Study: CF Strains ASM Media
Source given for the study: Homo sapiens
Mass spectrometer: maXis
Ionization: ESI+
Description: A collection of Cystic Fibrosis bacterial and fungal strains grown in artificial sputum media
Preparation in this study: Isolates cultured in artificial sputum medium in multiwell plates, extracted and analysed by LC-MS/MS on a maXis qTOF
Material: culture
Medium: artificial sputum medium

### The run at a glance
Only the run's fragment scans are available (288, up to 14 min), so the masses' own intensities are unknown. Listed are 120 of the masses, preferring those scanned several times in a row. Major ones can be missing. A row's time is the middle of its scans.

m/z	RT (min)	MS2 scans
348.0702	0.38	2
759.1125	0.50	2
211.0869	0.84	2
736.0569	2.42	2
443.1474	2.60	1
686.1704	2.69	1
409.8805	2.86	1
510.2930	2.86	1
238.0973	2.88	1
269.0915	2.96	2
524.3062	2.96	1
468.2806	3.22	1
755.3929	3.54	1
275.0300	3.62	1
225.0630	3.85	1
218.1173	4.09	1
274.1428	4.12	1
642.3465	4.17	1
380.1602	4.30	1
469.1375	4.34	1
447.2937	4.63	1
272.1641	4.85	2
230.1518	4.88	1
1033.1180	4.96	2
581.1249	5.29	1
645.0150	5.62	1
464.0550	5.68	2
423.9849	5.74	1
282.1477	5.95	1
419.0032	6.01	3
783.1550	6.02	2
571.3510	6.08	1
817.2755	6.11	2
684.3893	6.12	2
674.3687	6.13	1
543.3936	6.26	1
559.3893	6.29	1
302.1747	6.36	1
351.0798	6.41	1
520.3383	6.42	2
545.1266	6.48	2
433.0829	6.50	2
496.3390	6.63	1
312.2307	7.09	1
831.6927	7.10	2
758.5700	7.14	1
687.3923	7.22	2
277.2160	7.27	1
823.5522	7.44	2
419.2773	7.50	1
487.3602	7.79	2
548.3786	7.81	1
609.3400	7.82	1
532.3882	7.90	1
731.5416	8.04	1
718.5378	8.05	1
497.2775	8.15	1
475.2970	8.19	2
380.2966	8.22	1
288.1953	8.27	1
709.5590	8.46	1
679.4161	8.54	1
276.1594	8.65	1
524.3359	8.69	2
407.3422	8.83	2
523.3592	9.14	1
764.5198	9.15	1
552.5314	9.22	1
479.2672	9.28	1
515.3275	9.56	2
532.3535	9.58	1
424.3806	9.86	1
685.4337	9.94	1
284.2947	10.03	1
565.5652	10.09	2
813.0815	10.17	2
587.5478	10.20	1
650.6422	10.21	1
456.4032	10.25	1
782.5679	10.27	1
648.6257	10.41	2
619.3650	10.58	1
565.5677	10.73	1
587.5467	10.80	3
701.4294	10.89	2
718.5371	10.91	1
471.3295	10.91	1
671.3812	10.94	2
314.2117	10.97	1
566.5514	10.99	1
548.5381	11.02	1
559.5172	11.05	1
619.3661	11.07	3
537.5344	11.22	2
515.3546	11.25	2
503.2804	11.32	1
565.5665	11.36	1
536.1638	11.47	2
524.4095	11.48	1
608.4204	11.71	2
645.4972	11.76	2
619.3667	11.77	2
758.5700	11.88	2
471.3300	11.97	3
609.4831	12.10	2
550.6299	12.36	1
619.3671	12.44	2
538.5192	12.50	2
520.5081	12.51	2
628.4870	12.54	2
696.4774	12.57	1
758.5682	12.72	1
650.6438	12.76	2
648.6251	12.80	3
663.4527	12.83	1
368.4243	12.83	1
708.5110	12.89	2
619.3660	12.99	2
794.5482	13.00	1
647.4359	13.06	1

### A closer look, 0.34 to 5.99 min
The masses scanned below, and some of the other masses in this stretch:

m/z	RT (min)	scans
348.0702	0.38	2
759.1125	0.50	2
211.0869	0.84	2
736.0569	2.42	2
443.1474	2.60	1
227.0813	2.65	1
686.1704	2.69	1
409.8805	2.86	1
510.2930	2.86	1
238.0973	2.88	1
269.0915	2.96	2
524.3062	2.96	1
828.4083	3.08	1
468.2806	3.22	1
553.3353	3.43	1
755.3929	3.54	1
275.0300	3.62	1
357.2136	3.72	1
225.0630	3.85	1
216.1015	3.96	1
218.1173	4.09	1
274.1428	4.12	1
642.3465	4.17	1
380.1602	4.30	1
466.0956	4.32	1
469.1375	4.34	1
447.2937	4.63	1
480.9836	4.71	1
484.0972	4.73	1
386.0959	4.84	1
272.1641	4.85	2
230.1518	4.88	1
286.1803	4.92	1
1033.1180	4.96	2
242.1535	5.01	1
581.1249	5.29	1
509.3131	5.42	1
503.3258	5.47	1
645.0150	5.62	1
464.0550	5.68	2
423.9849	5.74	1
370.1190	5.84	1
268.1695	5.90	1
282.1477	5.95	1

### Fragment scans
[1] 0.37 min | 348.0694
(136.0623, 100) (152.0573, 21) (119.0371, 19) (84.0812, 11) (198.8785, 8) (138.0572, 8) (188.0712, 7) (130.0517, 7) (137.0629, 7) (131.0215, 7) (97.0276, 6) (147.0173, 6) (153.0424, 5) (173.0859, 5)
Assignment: [M+H]+ of C10H14N5O7P; best candidate, uncertain: adenosine 5'-monophosphate, Nc1ncnc2c1ncn2C1OC(COP(=O)(O)O)C(O)C1O. Likely class: Purine nucleotides.
Possible structures for C10H14N5O7P [M+H]+ (probability):
  adenosine 5'-monophosphate, Nc1ncnc2c1ncn2C1OC(COP(=O)(O)O)C(O)C1O (0.50)
  3'-AMP, Nc1ncnc2c1ncn2C1OC(CO)C(OP(=O)(O)O)C1O (0.11)
  2'-Adenylic acid, Nc1ncnc2c1ncn2C1OC(CO)C(O)C1OP(=O)(O)O (0.11)
  none of these (0.28)
Peaks:
  153.0424 C3H10N2O3P+
  97.0276 C5H5O2+
  84.0812 C5H10N+

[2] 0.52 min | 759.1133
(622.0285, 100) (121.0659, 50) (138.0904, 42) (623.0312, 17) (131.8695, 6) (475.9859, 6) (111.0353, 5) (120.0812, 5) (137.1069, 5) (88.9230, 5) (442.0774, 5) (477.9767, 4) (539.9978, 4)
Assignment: Fragments with one fitting formula: 121.0659 C8H9O+, 120.0812 C8H10N+.

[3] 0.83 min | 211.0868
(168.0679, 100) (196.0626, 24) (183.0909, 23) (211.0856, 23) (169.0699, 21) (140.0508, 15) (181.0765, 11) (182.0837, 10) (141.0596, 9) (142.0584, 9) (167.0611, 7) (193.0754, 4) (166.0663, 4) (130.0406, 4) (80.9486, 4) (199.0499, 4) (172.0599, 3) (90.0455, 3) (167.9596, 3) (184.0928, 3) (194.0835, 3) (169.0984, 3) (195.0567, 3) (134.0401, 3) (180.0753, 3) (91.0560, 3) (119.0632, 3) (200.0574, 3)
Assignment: Level 2: Pyocyanin | C13H10N2O | [M+H]+ | Cn1c2cccc(=O)c-2nc2ccccc21 Ambiguous: 2-Methoxyphenazine (COc1ccc2nc3ccccc3nc2c1) fits too. Belongs to Organoheterocyclic compounds > Diazanaphthalenes.
Peaks:
  211.0856 C13H11N2O+ (precursor)
  193.0754 C13H9N2+ (H2O lost)
  183.0909 C12H11N2+ (CO lost)
  181.0765 C12H9N2+ (CH2O lost)
  167.0611 C11H7N2+ (C2H4O lost)
  166.0663 C12H8N+ (CH3NO lost)
  140.0508 C10H6N+ (C3H5NO lost)

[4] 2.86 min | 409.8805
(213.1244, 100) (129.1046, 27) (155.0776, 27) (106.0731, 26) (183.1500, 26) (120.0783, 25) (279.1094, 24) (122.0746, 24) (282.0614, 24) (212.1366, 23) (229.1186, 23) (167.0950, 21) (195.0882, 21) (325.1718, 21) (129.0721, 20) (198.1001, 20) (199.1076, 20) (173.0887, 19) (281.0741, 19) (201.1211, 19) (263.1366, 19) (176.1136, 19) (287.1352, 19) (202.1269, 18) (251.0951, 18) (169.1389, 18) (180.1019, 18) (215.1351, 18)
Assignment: Not annotated.

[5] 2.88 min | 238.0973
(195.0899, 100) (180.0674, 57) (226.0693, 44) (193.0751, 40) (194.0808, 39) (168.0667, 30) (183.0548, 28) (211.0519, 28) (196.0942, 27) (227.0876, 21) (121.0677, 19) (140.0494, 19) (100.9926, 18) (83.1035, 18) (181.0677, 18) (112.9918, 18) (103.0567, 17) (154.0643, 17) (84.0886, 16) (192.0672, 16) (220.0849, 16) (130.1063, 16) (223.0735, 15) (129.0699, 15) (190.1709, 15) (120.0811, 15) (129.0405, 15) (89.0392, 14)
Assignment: Ion formula probably C14H12N3O+. Some main peaks are unassigned, so the spectrum may be mixed.

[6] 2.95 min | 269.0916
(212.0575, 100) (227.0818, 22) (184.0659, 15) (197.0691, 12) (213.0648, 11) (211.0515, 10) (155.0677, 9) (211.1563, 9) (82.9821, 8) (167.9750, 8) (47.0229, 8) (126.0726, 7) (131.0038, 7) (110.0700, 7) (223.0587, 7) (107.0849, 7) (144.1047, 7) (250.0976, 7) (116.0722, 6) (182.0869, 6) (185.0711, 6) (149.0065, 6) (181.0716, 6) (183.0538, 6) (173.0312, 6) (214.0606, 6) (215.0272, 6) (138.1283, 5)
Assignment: Likely formula C15H12N2O3 ([M+H]+, ion C15H13N2O3+). This scan alone may not settle the call.
Peaks:
  227.0818 C13H11N2O2+ (C2H2O lost)
  213.0648 C12H9N2O2+ (C3H4O lost)
  211.0515 C12H7N2O2+ (C3H6O lost)
  183.0538 C11H7N2O+ (C4H6O2 lost)

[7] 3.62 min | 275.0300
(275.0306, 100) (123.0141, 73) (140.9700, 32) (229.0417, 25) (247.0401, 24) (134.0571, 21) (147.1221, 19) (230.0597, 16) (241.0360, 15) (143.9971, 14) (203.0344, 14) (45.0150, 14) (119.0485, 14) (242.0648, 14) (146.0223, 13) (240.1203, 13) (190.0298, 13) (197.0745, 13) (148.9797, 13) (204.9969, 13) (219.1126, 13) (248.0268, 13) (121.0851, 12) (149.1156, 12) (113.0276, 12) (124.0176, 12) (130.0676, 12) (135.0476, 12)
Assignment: Candidate ion formulas, none certain: C10H9F2N2O3S+ 0.59. If right, neutral C10H8F2N2O3S, [M+H]+. If C10H9F2N2O3S+: assigned ions: 229.0417 C9H7F2N2O3+, 203.0344 C9H9F2OS+, 119.0485 C8H7O+.

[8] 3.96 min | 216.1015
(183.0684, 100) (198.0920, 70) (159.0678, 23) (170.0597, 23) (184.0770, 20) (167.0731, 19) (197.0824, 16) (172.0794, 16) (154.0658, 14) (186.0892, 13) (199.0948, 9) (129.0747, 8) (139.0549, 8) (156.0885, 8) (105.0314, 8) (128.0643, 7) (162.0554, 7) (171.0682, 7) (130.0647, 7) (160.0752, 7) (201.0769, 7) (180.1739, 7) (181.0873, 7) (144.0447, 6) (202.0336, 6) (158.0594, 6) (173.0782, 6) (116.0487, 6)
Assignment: Likely formula C13H13NO2 ([M+H]+, ion C13H14NO2+).
Peaks:
  198.0920 C13H12NO+ (H2O lost)
  184.0770 C12H10NO+ (CH4O lost)
  170.0597 C11H8NO+ (C2H6O lost)
  162.0554 C9H8NO2+ (C4H6 lost)
  160.0752 C10H10NO+ (C3H4O lost)
  158.0594 C10H8NO+ (C3H6O lost)
  154.0658 C11H8N+ (C2H6O2 lost)
  144.0447 C9H6NO+ (C4H8O lost)
  139.0549 C11H7+ (C2H7NO2 lost)
  130.0647 C9H8N+ (C4H6O2 lost)
  116.0487 C8H6N+

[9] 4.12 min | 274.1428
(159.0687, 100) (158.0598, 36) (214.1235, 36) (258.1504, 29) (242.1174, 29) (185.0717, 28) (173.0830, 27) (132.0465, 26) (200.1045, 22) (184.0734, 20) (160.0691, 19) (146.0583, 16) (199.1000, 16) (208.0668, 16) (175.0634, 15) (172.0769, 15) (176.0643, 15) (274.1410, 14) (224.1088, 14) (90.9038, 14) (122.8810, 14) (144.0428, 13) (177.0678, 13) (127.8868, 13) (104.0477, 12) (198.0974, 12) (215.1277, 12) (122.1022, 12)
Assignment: Likely formula C16H19NO3 ([M+H]+, ion C16H20NO3+). Some main peaks are unassigned, so the spectrum may be mixed.

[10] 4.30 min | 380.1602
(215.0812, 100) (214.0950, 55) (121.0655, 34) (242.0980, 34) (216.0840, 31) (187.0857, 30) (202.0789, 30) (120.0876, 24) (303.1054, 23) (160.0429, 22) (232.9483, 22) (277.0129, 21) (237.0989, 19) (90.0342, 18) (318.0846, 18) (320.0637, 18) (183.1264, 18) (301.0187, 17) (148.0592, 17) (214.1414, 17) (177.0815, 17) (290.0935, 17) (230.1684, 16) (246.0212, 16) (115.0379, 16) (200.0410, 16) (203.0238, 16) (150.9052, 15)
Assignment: Mass differences fit C8H13NO5 to 177.0815. Fragments with one fitting formula: 90.0342 C6H4N+.

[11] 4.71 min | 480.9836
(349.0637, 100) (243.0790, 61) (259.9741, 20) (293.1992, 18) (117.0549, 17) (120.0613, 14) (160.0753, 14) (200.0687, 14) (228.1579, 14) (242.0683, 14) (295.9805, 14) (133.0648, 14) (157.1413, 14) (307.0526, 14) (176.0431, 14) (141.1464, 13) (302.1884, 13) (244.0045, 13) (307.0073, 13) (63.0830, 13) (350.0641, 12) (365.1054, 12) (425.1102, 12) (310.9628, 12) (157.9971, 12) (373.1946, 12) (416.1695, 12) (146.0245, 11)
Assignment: Fragments with one fitting formula: 117.0549 C5H9O3+.

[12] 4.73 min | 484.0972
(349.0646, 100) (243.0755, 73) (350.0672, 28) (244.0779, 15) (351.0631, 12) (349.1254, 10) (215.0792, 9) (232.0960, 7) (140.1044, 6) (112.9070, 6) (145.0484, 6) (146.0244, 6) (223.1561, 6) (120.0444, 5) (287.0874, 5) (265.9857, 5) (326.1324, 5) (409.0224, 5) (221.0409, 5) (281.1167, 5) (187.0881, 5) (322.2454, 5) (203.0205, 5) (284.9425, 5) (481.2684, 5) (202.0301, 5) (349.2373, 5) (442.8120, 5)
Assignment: Candidate ion formulas, none certain: C15H23N3O13P+ 0.09.

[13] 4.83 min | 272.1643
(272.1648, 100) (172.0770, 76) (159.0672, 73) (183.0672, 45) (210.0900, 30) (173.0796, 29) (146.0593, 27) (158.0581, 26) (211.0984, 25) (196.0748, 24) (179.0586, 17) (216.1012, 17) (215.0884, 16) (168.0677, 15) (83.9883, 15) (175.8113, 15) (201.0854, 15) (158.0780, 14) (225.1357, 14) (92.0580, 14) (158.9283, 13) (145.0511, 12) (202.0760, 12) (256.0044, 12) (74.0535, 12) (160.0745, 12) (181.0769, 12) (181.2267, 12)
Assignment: Likely formula C17H21NO2 ([M+H]+, ion C17H22NO2+).

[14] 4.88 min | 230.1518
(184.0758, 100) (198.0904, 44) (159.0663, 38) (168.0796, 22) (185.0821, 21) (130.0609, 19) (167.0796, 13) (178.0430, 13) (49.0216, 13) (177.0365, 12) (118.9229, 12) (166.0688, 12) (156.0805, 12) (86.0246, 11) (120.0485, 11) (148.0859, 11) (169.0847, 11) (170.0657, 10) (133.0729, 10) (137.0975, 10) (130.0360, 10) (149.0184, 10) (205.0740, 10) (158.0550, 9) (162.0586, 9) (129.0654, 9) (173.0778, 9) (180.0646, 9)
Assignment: Fragments with one fitting formula: 156.0805 C11H10N+, 86.0246 C3H4NO2+.

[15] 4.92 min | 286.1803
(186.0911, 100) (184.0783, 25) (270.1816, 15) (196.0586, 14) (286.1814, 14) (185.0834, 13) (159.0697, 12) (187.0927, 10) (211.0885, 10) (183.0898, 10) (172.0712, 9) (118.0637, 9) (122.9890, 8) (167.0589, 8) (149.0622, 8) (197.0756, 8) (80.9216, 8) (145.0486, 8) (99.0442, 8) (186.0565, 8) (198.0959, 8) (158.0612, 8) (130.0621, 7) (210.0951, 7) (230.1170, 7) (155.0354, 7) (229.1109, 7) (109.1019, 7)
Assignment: Likely formula C18H23NO2 ([M+H]+, ion C18H24NO2+).
Possible structures for C18H23NO2 [M+H]+ (probability):
  COC(=O)c1ccccc1N=CC=C(C)CCC=C(C)C (0.19)
  none of these (0.81)
Peaks:
  286.1814 C18H24NO2+ (precursor)
  230.1170 C14H16NO2+ (C4H8 lost)
  186.0911 C12H12NO+
  186.0565 C11H8NO2+
  158.0612 C10H8NO+
  109.1019 C8H13+
  99.0442 C5H7O2+

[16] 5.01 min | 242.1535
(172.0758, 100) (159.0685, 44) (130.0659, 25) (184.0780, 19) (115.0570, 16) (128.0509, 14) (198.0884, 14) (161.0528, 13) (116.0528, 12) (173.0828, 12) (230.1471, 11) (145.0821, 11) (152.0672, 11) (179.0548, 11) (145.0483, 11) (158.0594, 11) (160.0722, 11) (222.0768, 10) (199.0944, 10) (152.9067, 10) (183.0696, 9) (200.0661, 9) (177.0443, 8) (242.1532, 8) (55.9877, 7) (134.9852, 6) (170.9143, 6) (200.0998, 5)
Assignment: Ion formula C16H20NO+; adduct and structure open. Likely class: Quinolines and derivatives.
Peaks:
  242.1532 C16H20NO+ (precursor)
  172.0758 C11H10NO+ (C5H10 lost)
  158.0594 C10H8NO+ (C6H12 lost)
  130.0659 C9H8N+

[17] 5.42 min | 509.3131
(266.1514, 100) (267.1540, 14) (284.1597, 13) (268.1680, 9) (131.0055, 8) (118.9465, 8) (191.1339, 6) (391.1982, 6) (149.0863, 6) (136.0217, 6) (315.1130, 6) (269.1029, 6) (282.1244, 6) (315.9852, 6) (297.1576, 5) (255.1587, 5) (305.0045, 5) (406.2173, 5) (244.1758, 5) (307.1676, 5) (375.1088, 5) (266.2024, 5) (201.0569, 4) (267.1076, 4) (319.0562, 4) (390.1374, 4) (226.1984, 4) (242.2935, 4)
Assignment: Ion formula C32H42N2NaO2+; adduct and structure open. Another ion of the same compound would help confirm this.
Peaks:
  406.2173 C27H29NNaO+
  282.1244 C19H17NNa+
  269.1029 C17H14N2Na+
  266.1514 C16H21NNaO+

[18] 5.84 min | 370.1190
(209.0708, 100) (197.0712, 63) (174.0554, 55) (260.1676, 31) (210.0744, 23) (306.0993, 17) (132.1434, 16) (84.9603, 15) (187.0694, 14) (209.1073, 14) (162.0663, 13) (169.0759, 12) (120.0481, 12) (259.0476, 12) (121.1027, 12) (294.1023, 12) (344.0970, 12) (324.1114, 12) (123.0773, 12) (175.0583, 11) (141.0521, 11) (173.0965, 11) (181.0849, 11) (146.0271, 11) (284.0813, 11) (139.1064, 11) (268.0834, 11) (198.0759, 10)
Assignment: Mass differences fit CH2O2 to 324.1114.

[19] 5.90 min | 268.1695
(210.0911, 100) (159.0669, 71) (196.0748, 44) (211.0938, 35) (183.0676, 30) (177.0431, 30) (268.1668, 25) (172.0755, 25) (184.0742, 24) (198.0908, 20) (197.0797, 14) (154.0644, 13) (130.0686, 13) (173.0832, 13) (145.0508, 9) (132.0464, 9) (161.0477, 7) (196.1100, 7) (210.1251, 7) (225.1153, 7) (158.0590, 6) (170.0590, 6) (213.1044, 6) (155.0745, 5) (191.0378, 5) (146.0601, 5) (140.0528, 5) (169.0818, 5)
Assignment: Likely formula C18H21NO ([M+H]+, ion C18H22NO+). Likely class: Quinolines and derivatives.
Possible structures for C18H21NO [M+H]+ (probability):
  CCCCCC=CC=Cc1cc(=O)c2ccccc2[nH]1 (in silico) (0.11)
  CCCCC=C1CC1c1[nH]c2ccccc2c(=O)c1C (0.05)
  none of these (0.84)
Peaks:
  268.1668 C18H22NO+ (precursor)
  210.0911 C14H12NO+ (C4H10 lost)
  198.0908 C13H12NO+ (C5H10 lost)
  196.0748 C13H10NO+ (C5H12 lost)
  172.0755 C11H10NO+ (C7H12 lost)
  170.0590 C11H8NO+ (C7H14 lost)
  158.0590 C10H8NO+
  154.0644 C11H8N+
  146.0601 C9H8NO+

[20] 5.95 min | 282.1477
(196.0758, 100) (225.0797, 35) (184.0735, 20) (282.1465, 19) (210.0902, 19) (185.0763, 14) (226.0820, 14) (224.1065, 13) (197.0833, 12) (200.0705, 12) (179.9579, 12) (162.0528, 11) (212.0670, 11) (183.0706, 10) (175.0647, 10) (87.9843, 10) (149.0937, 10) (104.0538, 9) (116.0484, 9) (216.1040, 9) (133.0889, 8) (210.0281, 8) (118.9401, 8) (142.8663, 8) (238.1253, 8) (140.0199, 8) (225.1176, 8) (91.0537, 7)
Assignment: Ion formula probably C18H20NO2+.
Peaks:
  282.1465 C18H20NO2+ (precursor)
  224.1065 C15H14NO+ (C3H6O lost)
  210.0902 C14H12NO+ (C4H8O lost)
  200.0705 C12H10NO2+ (C6H10 lost)
  196.0758 C13H10NO+ (C5H10O lost)
  116.0484 C8H6N+
  91.0537 C7H7+

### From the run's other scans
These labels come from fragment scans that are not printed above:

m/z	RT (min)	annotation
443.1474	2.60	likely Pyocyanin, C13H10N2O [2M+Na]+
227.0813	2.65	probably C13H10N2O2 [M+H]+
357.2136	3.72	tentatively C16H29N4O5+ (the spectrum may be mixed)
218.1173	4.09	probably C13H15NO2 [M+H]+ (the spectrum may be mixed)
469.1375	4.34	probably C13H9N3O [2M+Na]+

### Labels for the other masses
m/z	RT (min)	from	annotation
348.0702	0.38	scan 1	tentatively adenosine 5'-monophosphate, C10H14N5O7P [M+H]+
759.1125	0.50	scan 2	no label
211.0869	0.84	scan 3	putatively Pyocyanin or an isomer, C13H10N2O [M+H]+
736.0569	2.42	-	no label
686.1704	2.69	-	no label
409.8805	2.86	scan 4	no label
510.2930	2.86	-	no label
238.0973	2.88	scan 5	tentatively C14H12N3O+ (the spectrum may be mixed)
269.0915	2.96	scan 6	probably C15H12N2O3 [M+H]+
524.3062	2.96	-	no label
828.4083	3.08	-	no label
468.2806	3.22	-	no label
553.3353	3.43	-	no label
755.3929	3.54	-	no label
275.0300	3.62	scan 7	no label
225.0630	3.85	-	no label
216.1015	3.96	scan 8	probably C13H13NO2 [M+H]+
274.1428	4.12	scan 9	probably C16H19NO3 [M+H]+ (the spectrum may be mixed)
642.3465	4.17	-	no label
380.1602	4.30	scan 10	no label
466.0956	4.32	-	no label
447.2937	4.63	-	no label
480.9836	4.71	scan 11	no label
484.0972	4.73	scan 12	no label
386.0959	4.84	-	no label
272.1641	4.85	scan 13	probably C17H21NO2 [M+H]+
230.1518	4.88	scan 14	no label
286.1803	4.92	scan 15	probably C18H23NO2 [M+H]+
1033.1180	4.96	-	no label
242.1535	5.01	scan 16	C16H20NO+
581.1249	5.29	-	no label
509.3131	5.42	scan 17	probably C32H42N2NaO2+
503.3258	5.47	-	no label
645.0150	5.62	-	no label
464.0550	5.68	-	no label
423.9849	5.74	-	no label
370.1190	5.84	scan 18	no label
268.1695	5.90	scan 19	probably C18H21NO [M+H]+
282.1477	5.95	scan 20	tentatively C18H20NO2+